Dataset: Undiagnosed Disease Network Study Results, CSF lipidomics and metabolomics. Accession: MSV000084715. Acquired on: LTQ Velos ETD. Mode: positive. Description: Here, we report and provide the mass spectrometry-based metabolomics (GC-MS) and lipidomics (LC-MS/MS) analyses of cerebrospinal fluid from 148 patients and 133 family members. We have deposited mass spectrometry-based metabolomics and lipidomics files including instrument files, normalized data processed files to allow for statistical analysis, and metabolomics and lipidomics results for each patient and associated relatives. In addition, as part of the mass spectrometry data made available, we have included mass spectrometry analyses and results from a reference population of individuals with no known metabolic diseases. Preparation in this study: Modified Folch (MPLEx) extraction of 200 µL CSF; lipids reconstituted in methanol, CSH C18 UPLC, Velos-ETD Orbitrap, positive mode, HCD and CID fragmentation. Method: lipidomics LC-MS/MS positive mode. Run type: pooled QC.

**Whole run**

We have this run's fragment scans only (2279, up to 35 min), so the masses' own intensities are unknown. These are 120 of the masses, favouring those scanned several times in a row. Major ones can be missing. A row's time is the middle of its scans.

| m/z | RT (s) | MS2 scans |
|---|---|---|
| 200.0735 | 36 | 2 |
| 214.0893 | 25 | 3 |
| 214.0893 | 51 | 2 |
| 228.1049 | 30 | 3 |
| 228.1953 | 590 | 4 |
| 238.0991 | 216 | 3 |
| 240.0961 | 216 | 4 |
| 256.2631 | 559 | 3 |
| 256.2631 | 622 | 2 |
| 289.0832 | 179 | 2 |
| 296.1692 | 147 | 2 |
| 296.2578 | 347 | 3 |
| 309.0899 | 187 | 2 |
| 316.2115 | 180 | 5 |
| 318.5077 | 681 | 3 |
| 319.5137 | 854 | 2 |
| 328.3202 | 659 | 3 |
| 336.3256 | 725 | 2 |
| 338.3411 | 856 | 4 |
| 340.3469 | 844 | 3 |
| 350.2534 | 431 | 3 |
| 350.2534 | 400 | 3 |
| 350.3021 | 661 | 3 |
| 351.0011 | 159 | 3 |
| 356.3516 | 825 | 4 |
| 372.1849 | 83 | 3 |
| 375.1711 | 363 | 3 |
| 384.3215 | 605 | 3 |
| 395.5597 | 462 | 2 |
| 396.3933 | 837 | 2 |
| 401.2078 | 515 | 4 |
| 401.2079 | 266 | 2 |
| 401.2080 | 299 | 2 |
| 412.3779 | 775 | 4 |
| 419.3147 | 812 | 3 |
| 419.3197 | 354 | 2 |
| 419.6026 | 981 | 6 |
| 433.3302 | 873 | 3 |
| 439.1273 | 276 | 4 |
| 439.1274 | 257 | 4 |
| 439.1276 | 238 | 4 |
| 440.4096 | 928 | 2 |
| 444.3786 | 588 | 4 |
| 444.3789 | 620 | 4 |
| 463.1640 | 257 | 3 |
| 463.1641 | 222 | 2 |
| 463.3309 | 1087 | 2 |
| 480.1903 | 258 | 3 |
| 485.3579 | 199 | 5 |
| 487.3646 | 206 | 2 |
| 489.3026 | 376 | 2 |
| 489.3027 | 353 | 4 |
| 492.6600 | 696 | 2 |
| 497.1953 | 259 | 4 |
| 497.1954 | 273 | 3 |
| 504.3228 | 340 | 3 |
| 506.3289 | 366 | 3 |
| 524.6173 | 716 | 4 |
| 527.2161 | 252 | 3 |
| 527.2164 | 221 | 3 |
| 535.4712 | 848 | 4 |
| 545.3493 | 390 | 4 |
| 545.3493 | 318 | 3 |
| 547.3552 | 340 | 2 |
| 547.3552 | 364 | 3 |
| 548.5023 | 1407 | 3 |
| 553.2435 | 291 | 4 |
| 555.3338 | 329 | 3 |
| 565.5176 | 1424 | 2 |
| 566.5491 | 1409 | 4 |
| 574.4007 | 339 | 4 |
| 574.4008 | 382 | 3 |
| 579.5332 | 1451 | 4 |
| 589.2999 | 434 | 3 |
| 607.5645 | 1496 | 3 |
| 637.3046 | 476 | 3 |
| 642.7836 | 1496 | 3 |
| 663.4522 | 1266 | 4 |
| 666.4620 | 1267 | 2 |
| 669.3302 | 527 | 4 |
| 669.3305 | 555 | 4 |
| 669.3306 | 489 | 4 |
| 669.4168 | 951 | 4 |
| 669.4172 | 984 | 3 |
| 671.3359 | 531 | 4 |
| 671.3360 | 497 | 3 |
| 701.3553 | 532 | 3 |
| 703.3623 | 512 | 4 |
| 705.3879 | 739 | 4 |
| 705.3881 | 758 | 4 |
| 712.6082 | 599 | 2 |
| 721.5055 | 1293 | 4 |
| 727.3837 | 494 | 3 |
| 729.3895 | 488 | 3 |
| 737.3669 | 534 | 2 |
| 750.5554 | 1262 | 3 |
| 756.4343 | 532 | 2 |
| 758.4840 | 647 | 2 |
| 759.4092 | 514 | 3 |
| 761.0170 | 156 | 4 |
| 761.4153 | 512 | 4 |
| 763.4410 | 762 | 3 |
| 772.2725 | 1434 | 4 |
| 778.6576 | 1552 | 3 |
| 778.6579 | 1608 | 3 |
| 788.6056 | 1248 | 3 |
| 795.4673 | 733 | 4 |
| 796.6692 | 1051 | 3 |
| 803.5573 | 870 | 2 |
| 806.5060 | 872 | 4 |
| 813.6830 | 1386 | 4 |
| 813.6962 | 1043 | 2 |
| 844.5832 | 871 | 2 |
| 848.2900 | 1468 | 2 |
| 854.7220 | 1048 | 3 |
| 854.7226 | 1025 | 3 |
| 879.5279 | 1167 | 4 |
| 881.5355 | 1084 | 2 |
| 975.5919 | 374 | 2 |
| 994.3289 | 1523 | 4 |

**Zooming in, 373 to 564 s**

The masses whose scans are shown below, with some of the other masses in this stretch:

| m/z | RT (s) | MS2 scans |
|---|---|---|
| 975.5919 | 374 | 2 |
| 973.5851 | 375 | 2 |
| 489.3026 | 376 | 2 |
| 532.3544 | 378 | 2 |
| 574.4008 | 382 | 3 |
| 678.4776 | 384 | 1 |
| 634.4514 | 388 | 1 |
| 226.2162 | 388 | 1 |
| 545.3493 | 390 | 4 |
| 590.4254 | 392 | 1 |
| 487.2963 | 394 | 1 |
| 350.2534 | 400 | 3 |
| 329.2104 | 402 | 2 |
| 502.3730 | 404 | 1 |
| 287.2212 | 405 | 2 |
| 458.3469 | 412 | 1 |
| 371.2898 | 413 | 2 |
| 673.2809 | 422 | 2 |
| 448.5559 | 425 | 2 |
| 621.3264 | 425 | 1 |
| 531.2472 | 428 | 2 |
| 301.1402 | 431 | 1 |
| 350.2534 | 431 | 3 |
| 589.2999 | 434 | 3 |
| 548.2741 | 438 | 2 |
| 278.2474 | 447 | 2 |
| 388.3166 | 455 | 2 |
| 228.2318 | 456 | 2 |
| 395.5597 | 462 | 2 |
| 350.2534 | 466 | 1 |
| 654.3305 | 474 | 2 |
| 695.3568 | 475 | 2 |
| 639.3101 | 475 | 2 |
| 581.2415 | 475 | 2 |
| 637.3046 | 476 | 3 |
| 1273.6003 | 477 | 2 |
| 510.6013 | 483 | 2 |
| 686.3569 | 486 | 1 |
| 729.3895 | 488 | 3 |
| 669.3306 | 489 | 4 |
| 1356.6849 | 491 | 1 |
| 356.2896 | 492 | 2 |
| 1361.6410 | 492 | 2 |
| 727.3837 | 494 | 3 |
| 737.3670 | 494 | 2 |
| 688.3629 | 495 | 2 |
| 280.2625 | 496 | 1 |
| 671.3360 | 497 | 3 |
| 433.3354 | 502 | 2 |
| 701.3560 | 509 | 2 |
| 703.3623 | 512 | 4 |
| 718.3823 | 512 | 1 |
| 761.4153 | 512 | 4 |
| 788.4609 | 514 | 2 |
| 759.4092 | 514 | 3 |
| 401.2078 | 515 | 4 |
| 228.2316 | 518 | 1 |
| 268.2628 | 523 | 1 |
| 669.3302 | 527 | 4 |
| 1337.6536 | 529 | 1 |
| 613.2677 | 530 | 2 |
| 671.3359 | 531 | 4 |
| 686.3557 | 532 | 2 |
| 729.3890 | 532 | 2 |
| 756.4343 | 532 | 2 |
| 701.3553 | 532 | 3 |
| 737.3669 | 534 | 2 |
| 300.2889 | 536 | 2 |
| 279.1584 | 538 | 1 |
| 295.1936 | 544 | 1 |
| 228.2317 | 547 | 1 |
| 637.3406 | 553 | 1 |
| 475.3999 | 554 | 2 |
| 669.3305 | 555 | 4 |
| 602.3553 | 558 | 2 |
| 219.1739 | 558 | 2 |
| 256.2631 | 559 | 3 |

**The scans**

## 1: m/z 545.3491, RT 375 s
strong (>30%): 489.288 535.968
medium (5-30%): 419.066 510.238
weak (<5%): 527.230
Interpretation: Ion formula probably C31H50N2O4P+. Another ion of the same compound would help confirm this. Confidence 0.70.
Fragment ions:
  489.288 C27H42N2O4P+ loss of C4H8

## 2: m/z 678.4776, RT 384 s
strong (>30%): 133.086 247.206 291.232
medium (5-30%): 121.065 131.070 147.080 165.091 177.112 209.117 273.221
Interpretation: Tentatively CCCCCCCCCc1ccc(OCCOCCOCCOCCOCCOCCOCCOCCOCCOCCO)cc1 or a related isomer (C35H64O11, [M+NH4]+). Confidence 0.52. Class: Phenol ethers. This scan alone may not settle the call.
Possible structures for C35H64O11 [M+NH4]+ (probability):
  CCCCCCCCCc1ccc(OCCOCCOCCOCCOCCOCCOCCOCCOCCOCCO)cc1 0.30
  CC(C)CC(C)CC(C)c1ccc(OCCOCCOCCOCCOCCOCCOCCOCCOCCOCCO)cc1 0.05
  CCC(C)CCC(CC)c1ccc(OCCOCCOCCOCCOCCOCCOCCOCCOCCOCCO)cc1 0.05
  CCCCCCC(C)(C)c1ccc(OCCOCCOCCOCCOCCOCCOCCOCCOCCOCCO)cc1 0.03
  CC(C)CCCCCCc1ccc(OCCOCCOCCOCCOCCOCCOCCOCCOCCOCCO)cc1 0.03
  none of these 0.54
Fragment ions:
  121.065 C8H9O+
  131.070 C6H11O3+
  133.086 C6H13O3+
  147.080 C10H11O+
  165.091 C10H13O2+
  177.112 C8H17O4+
  209.117 C12H17O3+
  247.206 C17H27O+
  273.221 C19H29O+
  291.232 C19H31O2+

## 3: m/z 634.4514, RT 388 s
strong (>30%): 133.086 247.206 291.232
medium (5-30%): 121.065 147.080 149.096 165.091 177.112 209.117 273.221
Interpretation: [M+NH4]+ of C33H60O10; best candidate, uncertain: Nonoxynol-9, CCCCCCCCCc1ccc(OCCOCCOCCOCCOCCOCCOCCOCCOCCO)cc1. Confidence 0.52. Class: Phenol ethers.
Possible structures for C33H60O10 [M+NH4]+ (probability):
  Nonoxynol-9, CCCCCCCCCc1ccc(OCCOCCOCCOCCOCCOCCOCCOCCOCCO)cc1 0.52
  CCC(C)CCC(CC)c1ccc(OCCOCCOCCOCCOCCOCCOCCOCCOCCO)cc1 0.07
  CCC(C)CC(C)(CC)c1ccc(OCCOCCOCCOCCOCCOCCOCCOCCOCCO)cc1 0.06
  CCCCCCC(C)(C)c1ccc(OCCOCCOCCOCCOCCOCCOCCOCCOCCO)cc1 0.05
  none of these 0.30
Fragment ions:
  121.065 C8H9O+
  133.086 C6H13O3+
  147.080 C10H11O+
  149.096 C10H13O+
  165.091 C10H13O2+
  177.112 C8H17O4+
  209.117 C12H17O3+
  247.206 C17H27O+
  273.221 C19H29O+
  291.232 C19H31O2+

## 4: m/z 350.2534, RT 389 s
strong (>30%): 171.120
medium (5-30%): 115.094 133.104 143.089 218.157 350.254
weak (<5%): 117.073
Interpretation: Candidate ion formulas, none certain: C21H36NOS+, score 0.41.

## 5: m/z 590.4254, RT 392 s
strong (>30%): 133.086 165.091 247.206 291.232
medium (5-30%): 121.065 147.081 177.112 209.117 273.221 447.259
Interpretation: Tentatively CCCCCCCCCc1ccc(OCCOCCOCCOCCOCCOCCOCCOCCO)cc1 or a related isomer (C31H56O9, [M+NH4]+). This scan alone may not settle the call. Confidence 0.50.
Possible structures for C31H56O9 [M+NH4]+ (probability):
  CCCCCCCCCc1ccc(OCCOCCOCCOCCOCCOCCOCCOCCO)cc1 0.24
  CCCCCCC(C)(C)c1ccc(OCCOCCOCCOCCOCCOCCOCCOCCO)cc1 0.16
  none of these 0.60
Fragment ions:
  121.065 C8H9O+
  147.081 C10H11O+
  165.091 C10H13O2+
  209.117 C12H17O3+
  247.206 C17H27O+
  273.221 C19H29O+
  291.232 C19H31O2+
  447.259 C22H39O9+ loss of C9H21N

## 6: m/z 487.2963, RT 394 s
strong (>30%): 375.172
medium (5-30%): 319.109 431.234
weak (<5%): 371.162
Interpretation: [M+H]+ of C29H43O4P; best candidate, uncertain: CC(C)(C)c1cc2c(c(C(C)(C)C)c1)OP(=O)(O)Oc1c(cc(C(C)(C)C)cc1C(C)(C)C)C2. Confidence 0.52. Class: Organic phosphoric acids and derivatives.
Possible structures for C29H43O4P [M+H]+ (probability):
  CC(C)(C)c1cc2c(c(C(C)(C)C)c1)OP(=O)(O)Oc1c(cc(C(C)(C)C)cc1C(C)(C)C)C2 0.52
  CC(C)(C)c1ccc2c(C(C)(C)C)c1Cc1c(C(C)(C)C)ccc(c1C(C)(C)C)OP(=O)(O)O2 0.04
  COP1(=O)Oc2c(cc(C(C)(C)C)cc2C(C)(C)C)-c2cc(C(C)(C)C)cc(C(C)(C)C)c2O1 0.04
  CC(C)(C)c1cc2c(c(C(C)(C)C)c1)Cc1c(cc(C(C)(C)C)cc1C(C)(C)C)OP(=O)(O)O2 0.04
  none of these 0.36
Fragment ions:
  319.109 C17H20O4P+ loss of C12H24
  375.172 C21H28O4P+ loss of C8H16
  431.234 C25H36O4P+ loss of C4H8

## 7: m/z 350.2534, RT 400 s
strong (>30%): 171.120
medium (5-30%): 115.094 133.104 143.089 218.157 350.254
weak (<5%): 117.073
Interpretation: Candidate ion formulas, none certain: C21H36NOS+, score 0.48.

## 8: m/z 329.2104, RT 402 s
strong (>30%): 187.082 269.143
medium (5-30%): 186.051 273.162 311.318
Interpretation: The ion is C21H29O3+. This scan alone may not settle the call. Some main peaks are unassigned, so the spectrum may be mixed.

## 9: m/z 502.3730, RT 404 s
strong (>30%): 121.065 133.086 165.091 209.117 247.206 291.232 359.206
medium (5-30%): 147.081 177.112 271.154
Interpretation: Tentatively CCCCCCCCCc1ccc(OCCOCCOCCOCCOCCOCCO)cc1 or a related isomer (C27H48O7, [M+NH4]+). Confidence 0.52. Class: Benzene and substituted derivatives.
Possible structures for C27H48O7 [M+NH4]+ (probability):
  CCCCCCCCCc1ccc(OCCOCCOCCOCCOCCOCCO)cc1 0.37
  CCCCCCC(C)(C)c1ccc(OCCOCCOCCOCCOCCOCCO)cc1 0.29
  CCC(C)CCC(CC)c1ccc(OCCOCCOCCOCCOCCOCCO)cc1 0.04
  none of these 0.30
Fragment ions:
  121.065 C8H9O+
  147.081 C10H11O+
  165.091 C10H13O2+
  209.117 C12H17O3+
  247.206 C17H27O+
  271.154 C14H23O5+
  359.206 C18H31O7+ loss of C9H21N

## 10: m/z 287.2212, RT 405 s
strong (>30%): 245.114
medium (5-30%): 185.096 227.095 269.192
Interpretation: The ion is C16H31O4+. This scan alone may not settle the call. Some main peaks are unassigned, so the spectrum may be mixed.

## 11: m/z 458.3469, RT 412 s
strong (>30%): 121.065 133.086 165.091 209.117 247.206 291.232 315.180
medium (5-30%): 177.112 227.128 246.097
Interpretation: Tentatively CCCCCCC(C)(C)c1ccc(OCCOCCOCCOCCOCCO)cc1 or a related isomer (C25H44O6, [M+NH4]+). Confidence 0.52. Class: Benzene and substituted derivatives. This scan alone may not settle the call.
Possible structures for C25H44O6 [M+NH4]+ (probability):
  CCCCCCC(C)(C)c1ccc(OCCOCCOCCOCCOCCO)cc1 0.39
  CCCCCCCCCc1ccc(OCCOCCOCCOCCOCCO)cc1 0.10
  CCCCCC(C)(CC)c1ccc(OCCOCCOCCOCCOCCO)cc1 0.04
  CCC(C)CCC(CC)c1ccc(OCCOCCOCCOCCOCCO)cc1 0.04
  none of these 0.43
Fragment ions:
  121.065 C8H9O+
  165.091 C10H13O2+
  209.117 C12H17O3+
  227.128 C12H19O4+
  246.097 C10H16NO6+
  247.206 C17H27O+
  315.180 C16H27O6+ loss of C9H21N

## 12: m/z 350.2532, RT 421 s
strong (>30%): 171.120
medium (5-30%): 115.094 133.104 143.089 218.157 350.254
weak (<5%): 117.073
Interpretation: Candidate ion formulas, none certain: C21H36NOS+, score 0.49.

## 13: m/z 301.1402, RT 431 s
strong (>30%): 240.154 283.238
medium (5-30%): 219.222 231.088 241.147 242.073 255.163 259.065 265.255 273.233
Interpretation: The ion is C16H22NaO4+. Another ion of the same compound would help confirm this.

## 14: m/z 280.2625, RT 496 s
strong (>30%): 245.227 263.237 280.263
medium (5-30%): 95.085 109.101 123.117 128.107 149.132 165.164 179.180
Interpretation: Ion formula probably C18H34NO+. Confidence 0.86.
Fragment ions:
  95.085 C7H11+ loss of C11H23NO
  109.101 C8H13+ loss of C10H21NO
  123.117 C9H15+ loss of C9H19NO
  128.107 C7H14NO+ loss of C11H20
  149.132 C11H17+ loss of C7H17NO
  165.164 C12H21+ loss of C6H13NO
  179.180 C13H23+ loss of C5H11NO
  245.227 C18H29+ loss of H2O + NH3
  263.237 C18H31O+ loss of NH3
  280.263 C18H34NO+ precursor

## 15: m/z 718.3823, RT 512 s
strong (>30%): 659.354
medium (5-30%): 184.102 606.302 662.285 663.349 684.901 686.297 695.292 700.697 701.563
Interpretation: Ion formula probably C35H62NO10P2+. Another ion of the same compound would help confirm this. Confidence 0.72.
Fragment ions:
  659.354 C33H57O9P2+ loss of C2H5NO
  663.349 C32H57O10P2+ loss of C3H5N

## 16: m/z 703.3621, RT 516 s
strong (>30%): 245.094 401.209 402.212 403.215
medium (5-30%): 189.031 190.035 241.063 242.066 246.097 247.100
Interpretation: Ion formula probably C35H59O10P2+. What was isolated is the M+2 isotope of that ion. Confidence 0.61.

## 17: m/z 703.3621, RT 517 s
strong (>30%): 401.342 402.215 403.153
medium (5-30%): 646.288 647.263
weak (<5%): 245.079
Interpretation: Ion formula probably C35H59O10P2+. What was isolated is the M+2 isotope of that ion. Confidence 0.65.

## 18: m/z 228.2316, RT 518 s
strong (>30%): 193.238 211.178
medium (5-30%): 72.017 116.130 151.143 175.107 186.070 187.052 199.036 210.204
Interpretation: Ion formula probably C14H30NO+. This scan alone may not settle the call. Some main peaks are unassigned, so the spectrum may be mixed.

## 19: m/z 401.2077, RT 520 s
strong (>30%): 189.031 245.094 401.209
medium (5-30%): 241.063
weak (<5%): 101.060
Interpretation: Candidate ion formulas, none certain: C22H29N2O5+, score 0.48; C20H34O6P+, score 0.25.

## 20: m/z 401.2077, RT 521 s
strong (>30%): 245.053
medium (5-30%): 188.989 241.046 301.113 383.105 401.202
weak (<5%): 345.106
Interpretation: Ion formula probably C22H34KO4+. Another ion of the same compound would help confirm this. Some main peaks are unassigned, so the spectrum may be mixed.

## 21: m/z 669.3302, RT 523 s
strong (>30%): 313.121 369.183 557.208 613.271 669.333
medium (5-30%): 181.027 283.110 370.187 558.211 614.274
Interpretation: Precursor loses C4H8 to 613.271. Candidate ion formulas, none certain: C41H46N2NaO5+, score 0.24.

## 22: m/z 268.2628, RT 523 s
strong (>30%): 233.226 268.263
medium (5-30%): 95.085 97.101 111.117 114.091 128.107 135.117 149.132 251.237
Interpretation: A weak lead: FA 17:1 amide, C17H33NO, [M+H]+. Confidence 0.57.
Fragment ions:
  95.085 C7H11+ loss of C10H23NO
  97.101 C7H13+ loss of C10H21NO
  111.117 C8H15+ loss of C9H19NO
  114.091 C6H12NO+ loss of C11H22
  128.107 C7H14NO+ loss of C10H20
  135.117 C10H15+
  233.226 C17H29+ loss of H2O + NH3
  251.237 C17H31O+ loss of NH3
  268.263 C17H34NO+ precursor

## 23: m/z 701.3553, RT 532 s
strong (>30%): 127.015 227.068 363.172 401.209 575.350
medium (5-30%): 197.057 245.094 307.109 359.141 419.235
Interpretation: Ion formula probably C35H59O10P2+. Confidence 0.56.
Fragment ions:
  127.015 C2H8O4P+
  197.057 C6H14O5P+
  227.068 C7H16O6P+
  245.094 C11H18O4P+
  401.209 C20H34O6P+

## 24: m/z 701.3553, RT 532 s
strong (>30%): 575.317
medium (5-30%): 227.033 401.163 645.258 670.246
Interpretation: Ion formula probably C35H59O10P2+. This scan alone may not settle the call. Confidence 0.71.

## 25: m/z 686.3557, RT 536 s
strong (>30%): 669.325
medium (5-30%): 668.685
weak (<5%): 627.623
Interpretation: Precursor loses NH3 to 669.325. Candidate ion formulas, none certain: C37H52NO11+, score 0.16.

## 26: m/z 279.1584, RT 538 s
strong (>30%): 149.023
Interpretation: Ion C16H23O4+, likely [M+H]+ of C16H22O4; structure open. Confidence 0.80. Class: Benzene and substituted derivatives.
Fragment ions:
  149.023 C8H5O3+ loss of C8H18O

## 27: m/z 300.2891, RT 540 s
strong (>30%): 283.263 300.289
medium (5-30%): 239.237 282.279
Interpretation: Ion C18H38NO2+, likely [M+H]+ of C18H37NO2; structure open. Confidence 0.73.
Possible structures for C18H37NO2 [M+H]+ (probability):
  Palmitoylethanolamide, CCCCCCCCCCCCCCCC(=O)NCCO 0.19
  none of these 0.81
Fragment ions:
  239.237 C16H31O+ loss of C2H7NO
  282.279 C18H36NO+ loss of H2O
  283.263 C18H35O2+ loss of NH3
  300.289 C18H38NO2+ precursor

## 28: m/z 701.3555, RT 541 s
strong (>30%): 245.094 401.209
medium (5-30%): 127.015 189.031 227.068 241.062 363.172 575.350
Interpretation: Ion formula probably C35H59O10P2+. Confidence 0.56.
Fragment ions:
  127.015 C2H8O4P+
  189.031 C7H10O4P+
  227.068 C7H16O6P+
  241.062 C11H14O4P+
  245.094 C11H18O4P+
  401.209 C20H34O6P+

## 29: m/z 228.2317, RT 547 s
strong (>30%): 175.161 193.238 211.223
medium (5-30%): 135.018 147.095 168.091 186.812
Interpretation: Ion formula probably C14H30NO+. This scan alone may not settle the call. Some main peaks are unassigned, so the spectrum may be mixed.

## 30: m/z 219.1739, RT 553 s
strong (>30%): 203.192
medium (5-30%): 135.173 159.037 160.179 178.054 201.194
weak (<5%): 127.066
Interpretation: Ion formula probably C15H23O+. This scan alone may not settle the call. Some main peaks are unassigned, so the spectrum may be mixed.

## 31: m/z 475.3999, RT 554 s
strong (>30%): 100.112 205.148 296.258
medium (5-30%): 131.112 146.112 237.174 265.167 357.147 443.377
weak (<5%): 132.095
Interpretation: Precursor loses CH4O to 443.377. Small ions: 100.112 C6H14N+.

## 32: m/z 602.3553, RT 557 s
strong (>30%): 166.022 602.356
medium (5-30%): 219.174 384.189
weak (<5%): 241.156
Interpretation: [M+Na]+ of C34H49N3O5, probably Cn1c(=O)n(Cc2cc(C(C)(C)C)c(O)c(C(C)(C)C)c2)c(=O)n(Cc2cc(C(C)(C)C)c(O)c(C(C)(C)C)c2)c1=O. Confidence 0.77. Class: Benzene and substituted derivatives.
Possible structures for C34H49N3O5 [M+Na]+ (probability):
  Cn1c(=O)n(Cc2cc(C(C)(C)C)c(O)c(C(C)(C)C)c2)c(=O)n(Cc2cc(C(C)(C)C)c(O)c(C(C)(C)C)c2)c1=O 0.77
  none of these 0.23
Fragment ions:
  166.022 C4H5N3NaO3+
  602.356 C34H49N3NaO5+ precursor

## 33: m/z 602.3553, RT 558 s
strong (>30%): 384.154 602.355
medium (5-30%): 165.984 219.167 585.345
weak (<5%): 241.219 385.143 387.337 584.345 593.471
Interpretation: [M+Na]+ of C34H49N3O5, probably Cn1c(=O)n(Cc2cc(C(C)(C)C)c(O)c(C(C)(C)C)c2)c(=O)n(Cc2cc(C(C)(C)C)c(O)c(C(C)(C)C)c2)c1=O. Confidence 0.73. Class: Benzene and substituted derivatives. This scan alone may not settle the call.
Possible structures for C34H49N3O5 [M+Na]+ (probability):
  Cn1c(=O)n(Cc2cc(C(C)(C)C)c(O)c(C(C)(C)C)c2)c(=O)n(Cc2cc(C(C)(C)C)c(O)c(C(C)(C)C)c2)c1=O 0.73
  none of these 0.27
Fragment ions:
  241.219 C15H29O2+
  385.143 C23H22NaO4+
  584.345 C34H47N3NaO4+ loss of H2O
  602.355 C34H49N3NaO5+ precursor

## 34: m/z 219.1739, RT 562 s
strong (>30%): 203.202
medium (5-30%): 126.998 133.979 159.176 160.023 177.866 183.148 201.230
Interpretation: Ion formula probably C15H23O+. This scan alone may not settle the call. Some main peaks are unassigned, so the spectrum may be mixed.

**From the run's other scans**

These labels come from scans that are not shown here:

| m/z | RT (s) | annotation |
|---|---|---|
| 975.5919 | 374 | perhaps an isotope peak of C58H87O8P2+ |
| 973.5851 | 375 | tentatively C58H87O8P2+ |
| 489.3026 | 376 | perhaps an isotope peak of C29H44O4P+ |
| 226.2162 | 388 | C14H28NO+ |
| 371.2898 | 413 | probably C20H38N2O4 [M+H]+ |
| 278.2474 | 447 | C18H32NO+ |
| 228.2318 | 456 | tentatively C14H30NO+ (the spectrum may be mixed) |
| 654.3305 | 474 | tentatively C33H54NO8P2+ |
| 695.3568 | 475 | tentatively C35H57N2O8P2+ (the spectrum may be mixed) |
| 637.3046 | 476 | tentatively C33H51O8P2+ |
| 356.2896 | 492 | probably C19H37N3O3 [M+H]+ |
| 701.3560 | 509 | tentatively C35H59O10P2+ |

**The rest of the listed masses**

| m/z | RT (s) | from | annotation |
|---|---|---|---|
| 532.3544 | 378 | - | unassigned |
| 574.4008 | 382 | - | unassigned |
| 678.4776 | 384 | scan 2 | tentatively CCCCCCCCCc1ccc(OCCOCCOCCOCCOCCOCCOCCOCCOCCOCCO)cc1 or an isomer, C35H64O11 [M+NH4]+, usually a lab contaminant |
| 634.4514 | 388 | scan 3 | tentatively Nonoxynol-9, C33H60O10 [M+NH4]+, usually a lab contaminant |
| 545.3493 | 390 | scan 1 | tentatively C31H50N2O4P+ |
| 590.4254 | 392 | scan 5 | tentatively CCCCCCCCCc1ccc(OCCOCCOCCOCCOCCOCCOCCOCCO)cc1 or an isomer, C31H56O9 [M+NH4]+, usually a lab contaminant |
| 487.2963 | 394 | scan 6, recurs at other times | tentatively CC(C)(C)c1cc2c(c(C(C)(C)C)c1)OP(=O)(O)Oc1c(cc(C(C)(C)C)cc1C(C)(C)C)C2, C29H43O4P [M+H]+, usually a lab contaminant (perhaps background, or a peak's tail) |
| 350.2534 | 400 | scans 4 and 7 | unassigned |
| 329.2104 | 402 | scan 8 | probably C21H29O3+ (the spectrum may be mixed) |
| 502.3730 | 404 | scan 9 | tentatively CCCCCCCCCc1ccc(OCCOCCOCCOCCOCCOCCO)cc1 or an isomer, C27H48O7 [M+NH4]+, usually a lab contaminant |
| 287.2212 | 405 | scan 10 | probably C16H31O4+ (the spectrum may be mixed) |
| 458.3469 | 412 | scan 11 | tentatively CCCCCCC(C)(C)c1ccc(OCCOCCOCCOCCOCCO)cc1 or an isomer, C25H44O6 [M+NH4]+, usually a lab contaminant |
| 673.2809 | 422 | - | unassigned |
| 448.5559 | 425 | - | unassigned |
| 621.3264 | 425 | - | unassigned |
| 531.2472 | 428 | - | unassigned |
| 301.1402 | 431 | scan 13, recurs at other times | probably C16H22NaO4+ (perhaps background, or a peak's tail) |
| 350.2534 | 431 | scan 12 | unassigned |
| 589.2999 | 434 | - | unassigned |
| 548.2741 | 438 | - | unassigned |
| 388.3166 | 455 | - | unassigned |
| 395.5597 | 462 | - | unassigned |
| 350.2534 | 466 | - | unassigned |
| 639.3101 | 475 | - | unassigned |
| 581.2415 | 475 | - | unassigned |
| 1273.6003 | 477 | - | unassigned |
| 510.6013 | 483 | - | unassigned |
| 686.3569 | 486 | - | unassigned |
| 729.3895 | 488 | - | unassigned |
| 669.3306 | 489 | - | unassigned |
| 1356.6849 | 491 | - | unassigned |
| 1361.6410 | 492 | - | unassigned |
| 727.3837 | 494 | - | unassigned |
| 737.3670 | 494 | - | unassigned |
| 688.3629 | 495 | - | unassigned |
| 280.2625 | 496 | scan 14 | tentatively C18H34NO+ |
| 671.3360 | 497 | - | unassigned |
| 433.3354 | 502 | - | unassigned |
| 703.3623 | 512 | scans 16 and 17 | perhaps an isotope peak of C35H59O10P2+ |
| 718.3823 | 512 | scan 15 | tentatively C35H62NO10P2+ |
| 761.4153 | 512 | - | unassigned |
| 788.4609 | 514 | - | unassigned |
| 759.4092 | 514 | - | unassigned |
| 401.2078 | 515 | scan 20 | tentatively C22H34KO4+ (the spectrum may be mixed) |
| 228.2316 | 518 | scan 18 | tentatively C14H30NO+ (the spectrum may be mixed) |
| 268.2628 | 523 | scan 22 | tentatively FA 17:1 amide, C17H33NO [M+H]+, usually a lab contaminant |
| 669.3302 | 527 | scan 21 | unassigned |
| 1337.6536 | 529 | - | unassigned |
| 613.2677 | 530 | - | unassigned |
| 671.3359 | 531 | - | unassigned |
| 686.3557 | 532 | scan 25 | unassigned |
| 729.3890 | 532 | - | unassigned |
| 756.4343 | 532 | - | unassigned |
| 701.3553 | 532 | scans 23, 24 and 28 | tentatively C35H59O10P2+ |
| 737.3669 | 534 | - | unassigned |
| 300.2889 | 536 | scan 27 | probably C18H37NO2 [M+H]+ |
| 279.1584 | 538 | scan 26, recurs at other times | probably C16H22O4 [M+H]+ (perhaps background, or a peak's tail) |
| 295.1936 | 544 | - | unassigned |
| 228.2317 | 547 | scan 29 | tentatively C14H30NO+ (the spectrum may be mixed) |
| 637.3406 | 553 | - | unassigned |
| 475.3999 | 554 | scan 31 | unassigned |
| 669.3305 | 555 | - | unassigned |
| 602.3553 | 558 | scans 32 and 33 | likely Cn1c(=O)n(Cc2cc(C(C)(C)C)c(O)c(C(C)(C)C)c2)c(=O)n(Cc2cc(C(C)(C)C)c(O)c(C(C)(C)C)c2)c1=O, C34H49N3O5 [M+Na]+, usually a lab contaminant |
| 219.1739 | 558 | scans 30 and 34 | tentatively C15H23O+ (the spectrum may be mixed) |
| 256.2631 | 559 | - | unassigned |